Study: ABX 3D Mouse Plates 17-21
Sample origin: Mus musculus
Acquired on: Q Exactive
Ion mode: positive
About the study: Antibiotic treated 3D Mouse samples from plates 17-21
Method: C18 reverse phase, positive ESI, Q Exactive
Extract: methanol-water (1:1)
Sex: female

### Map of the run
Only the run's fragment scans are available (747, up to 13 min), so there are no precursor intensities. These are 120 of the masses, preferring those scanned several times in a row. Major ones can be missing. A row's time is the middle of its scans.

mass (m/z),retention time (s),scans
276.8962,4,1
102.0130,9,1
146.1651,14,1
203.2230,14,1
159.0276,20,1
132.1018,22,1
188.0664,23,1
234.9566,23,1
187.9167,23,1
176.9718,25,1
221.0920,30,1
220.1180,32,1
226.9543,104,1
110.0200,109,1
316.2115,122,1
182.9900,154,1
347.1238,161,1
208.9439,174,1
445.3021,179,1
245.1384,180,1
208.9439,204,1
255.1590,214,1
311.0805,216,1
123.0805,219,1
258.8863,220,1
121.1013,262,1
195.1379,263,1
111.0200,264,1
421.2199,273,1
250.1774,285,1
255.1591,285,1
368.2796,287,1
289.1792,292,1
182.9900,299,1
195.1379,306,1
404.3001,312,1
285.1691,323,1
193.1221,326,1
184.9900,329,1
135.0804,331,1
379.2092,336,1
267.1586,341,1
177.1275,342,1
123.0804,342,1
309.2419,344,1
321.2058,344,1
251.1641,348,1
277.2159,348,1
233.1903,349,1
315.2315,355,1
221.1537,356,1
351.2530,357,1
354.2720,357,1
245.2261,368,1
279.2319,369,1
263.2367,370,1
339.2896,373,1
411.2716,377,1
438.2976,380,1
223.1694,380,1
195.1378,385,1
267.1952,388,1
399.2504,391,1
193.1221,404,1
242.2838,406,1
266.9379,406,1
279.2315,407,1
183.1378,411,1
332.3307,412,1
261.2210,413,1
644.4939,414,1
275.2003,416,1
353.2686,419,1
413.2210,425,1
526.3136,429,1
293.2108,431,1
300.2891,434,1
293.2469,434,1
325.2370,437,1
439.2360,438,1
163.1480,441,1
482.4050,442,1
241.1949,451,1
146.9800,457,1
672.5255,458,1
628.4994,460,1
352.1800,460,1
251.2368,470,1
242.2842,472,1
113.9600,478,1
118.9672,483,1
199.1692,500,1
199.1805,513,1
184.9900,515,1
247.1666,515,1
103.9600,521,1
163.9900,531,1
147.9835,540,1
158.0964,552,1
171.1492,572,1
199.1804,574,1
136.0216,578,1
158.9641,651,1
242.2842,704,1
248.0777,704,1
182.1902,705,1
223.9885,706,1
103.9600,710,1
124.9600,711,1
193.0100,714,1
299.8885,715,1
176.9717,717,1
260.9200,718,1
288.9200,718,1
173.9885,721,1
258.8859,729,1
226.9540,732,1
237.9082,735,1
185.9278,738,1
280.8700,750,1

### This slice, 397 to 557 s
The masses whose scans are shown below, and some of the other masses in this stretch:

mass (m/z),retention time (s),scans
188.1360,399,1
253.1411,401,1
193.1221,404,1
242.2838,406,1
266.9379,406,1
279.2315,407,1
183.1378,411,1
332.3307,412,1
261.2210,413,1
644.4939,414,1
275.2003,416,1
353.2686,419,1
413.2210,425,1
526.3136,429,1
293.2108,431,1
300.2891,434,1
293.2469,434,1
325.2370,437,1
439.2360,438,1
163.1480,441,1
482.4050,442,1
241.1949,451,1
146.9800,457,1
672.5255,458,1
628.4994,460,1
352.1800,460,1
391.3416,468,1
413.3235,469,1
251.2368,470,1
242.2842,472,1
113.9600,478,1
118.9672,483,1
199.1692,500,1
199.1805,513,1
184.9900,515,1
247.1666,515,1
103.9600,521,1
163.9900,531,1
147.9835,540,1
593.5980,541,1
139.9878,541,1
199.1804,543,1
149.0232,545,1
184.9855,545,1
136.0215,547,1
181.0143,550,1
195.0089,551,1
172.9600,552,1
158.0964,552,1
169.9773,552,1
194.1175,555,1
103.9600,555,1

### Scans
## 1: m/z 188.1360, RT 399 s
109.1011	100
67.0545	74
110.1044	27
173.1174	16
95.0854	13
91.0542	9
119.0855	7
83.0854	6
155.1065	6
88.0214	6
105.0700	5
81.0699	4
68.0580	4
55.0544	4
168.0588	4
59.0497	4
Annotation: Ion C10H19O3+, likely [M+H]+ of C10H18O3; structure open. What was isolated is the M+1 isotope of that ion.

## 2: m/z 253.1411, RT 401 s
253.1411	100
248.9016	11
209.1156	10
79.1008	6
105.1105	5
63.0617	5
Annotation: Ion C12H22NaO4+, likely [M+Na]+ of C12H22O4; structure open.

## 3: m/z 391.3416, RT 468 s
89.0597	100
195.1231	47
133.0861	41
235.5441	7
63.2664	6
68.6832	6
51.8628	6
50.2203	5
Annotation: Likely 2-[2-[2-(2-tetradecoxyethoxy)ethoxy]ethoxy]ethanol, CCCCCCCCCCCCCCOCCOCCOCCOCCO or a close isomer (C22H46O5, [M+H]+). Class: Organooxygen compounds.
Peak formulas, by exact mass:
- m/z 195.1231 C8H19O5+

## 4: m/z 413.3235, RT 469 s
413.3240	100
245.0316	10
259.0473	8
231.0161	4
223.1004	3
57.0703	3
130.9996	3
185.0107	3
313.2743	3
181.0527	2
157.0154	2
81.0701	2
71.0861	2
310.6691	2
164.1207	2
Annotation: Comes out with scan 3, and the two masses fit one molecule, C22H46O5, as [M+H]+ there and [M+Na]+ here. The ion is then C22H46NaO5+.

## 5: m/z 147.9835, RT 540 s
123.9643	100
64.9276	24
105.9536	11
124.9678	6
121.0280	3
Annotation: Likely inorganic or metal-containing ion.

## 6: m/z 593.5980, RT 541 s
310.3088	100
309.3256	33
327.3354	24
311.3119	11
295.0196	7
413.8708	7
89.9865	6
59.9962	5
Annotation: Ion formula C38H77N2O2+; adduct and structure open.

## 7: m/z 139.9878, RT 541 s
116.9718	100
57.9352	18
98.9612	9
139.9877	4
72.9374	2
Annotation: Likely inorganic or metal-containing ion.

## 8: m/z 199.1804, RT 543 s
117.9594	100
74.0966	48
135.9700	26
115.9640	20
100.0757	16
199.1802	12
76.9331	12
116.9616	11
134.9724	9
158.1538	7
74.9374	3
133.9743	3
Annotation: Ion C11H23N2O+, likely [M+H]+ of C11H22N2O; structure open. Some main peaks are unassigned, so the spectrum may be mixed.

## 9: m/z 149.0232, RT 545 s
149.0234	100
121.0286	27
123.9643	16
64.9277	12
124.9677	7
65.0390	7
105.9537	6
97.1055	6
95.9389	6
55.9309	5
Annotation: Ion formula C8H5O3+; adduct and structure open.

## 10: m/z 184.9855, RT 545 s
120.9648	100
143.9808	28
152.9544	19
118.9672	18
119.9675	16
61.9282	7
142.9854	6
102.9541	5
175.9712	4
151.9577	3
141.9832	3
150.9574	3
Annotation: Likely inorganic or metal-containing ion.

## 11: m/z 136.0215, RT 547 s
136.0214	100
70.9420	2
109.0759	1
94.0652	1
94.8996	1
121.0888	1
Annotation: Tentative composition C7H6NS+.

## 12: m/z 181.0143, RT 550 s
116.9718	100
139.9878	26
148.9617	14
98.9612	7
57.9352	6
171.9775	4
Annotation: Likely inorganic or metal-containing ion.

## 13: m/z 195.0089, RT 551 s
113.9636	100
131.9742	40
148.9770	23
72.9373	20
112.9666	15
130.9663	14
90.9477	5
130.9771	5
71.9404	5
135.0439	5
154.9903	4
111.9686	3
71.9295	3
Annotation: Likely inorganic or metal-containing ion.

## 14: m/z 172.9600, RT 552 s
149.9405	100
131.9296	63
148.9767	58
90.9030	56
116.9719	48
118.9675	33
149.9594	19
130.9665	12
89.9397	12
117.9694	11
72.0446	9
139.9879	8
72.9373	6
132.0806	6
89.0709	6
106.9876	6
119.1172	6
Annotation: Likely inorganic or metal-containing ion.

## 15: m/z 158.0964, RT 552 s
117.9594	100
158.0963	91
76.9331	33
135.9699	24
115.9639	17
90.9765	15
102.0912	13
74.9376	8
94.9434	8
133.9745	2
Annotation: Likely inorganic or metal-containing ion.

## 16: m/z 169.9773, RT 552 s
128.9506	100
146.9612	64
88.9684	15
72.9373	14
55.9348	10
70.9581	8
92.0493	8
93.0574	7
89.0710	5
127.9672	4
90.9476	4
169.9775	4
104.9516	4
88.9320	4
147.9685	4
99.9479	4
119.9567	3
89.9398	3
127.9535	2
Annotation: Likely inorganic or metal-containing ion.

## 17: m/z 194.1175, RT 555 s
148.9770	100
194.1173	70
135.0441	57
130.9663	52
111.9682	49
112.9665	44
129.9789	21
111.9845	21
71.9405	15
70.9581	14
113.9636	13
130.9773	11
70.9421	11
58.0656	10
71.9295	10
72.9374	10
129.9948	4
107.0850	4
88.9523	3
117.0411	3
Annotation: Ion C11H16NO2+, likely [M]+ of C11H16NO2; structure open. Some main peaks are unassigned, so the spectrum may be mixed.

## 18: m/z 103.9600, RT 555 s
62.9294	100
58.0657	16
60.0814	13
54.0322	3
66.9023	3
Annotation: Likely inorganic or metal-containing ion. A better scan would help confirm this.

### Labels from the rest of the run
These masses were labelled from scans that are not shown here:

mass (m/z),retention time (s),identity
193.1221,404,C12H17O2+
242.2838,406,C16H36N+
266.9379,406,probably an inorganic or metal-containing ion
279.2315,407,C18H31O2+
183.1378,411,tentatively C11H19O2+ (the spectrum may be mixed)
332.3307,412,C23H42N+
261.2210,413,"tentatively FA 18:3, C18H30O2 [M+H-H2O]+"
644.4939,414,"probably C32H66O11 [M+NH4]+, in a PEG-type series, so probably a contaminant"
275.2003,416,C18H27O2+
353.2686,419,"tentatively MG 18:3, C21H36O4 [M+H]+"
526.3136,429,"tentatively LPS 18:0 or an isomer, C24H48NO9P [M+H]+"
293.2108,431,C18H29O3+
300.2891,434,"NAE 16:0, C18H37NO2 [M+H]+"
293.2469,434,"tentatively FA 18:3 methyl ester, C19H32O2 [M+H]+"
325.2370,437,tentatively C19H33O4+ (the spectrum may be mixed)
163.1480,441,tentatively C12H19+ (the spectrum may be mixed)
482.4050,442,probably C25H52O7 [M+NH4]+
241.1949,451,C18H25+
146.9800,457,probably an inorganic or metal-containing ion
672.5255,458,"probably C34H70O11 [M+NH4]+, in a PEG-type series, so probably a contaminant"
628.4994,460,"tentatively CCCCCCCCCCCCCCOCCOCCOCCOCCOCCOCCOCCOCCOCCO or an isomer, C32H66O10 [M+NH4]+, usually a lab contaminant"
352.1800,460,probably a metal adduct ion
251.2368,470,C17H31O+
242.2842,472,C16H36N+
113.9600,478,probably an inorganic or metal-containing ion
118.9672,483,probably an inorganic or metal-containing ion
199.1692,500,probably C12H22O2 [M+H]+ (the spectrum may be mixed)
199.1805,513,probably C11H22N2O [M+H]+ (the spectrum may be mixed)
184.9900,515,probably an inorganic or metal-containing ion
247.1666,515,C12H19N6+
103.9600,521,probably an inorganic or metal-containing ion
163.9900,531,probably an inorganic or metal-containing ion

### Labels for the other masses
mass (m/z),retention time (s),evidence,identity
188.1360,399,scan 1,perhaps an isotope peak of C10H19O3+
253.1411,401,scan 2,probably C12H22O4 [M+Na]+
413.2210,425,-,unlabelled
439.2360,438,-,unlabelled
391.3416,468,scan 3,"likely 2-[2-[2-(2-tetradecoxyethoxy)ethoxy]ethoxy]ethanol or an isomer, C22H46O5 [M+H]+, usually a lab contaminant"
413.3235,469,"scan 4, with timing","probably [M+Na]+ of the molecule that gives 391.3416 (C22H46O5), usually a lab contaminant"
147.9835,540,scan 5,probably an inorganic or metal-containing ion
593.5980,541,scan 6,probably C38H77N2O2+
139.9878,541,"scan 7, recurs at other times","probably an inorganic or metal-containing ion (perhaps background, or a peak's tail)"
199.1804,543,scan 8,probably C11H22N2O [M+H]+ (the spectrum may be mixed)
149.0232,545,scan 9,probably C8H5O3+
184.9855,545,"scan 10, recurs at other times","probably an inorganic or metal-containing ion (perhaps background, or a peak's tail)"
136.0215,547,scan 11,tentatively C7H6NS+
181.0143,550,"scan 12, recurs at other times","probably an inorganic or metal-containing ion (perhaps background, or a peak's tail)"
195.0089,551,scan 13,probably an inorganic or metal-containing ion
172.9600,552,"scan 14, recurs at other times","probably an inorganic or metal-containing ion (perhaps background, or a peak's tail)"
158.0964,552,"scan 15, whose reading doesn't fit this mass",unlabelled
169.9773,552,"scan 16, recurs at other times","probably an inorganic or metal-containing ion (perhaps background, or a peak's tail)"
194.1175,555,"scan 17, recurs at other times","probably C11H16NO2 [M]+ (the spectrum may be mixed) (perhaps background, or a peak's tail)"
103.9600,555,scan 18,probably an inorganic or metal-containing ion

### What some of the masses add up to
- At 468 s, 2 masses probably come from one molecule, likely 2-[2-[2-(2-tetradecoxyethoxy)ethoxy]ethoxy]ethanol or an isomer (C22H46O5), usually a lab contaminant: 391.3416 [M+H]+ and 413.3235 [M+Na]+.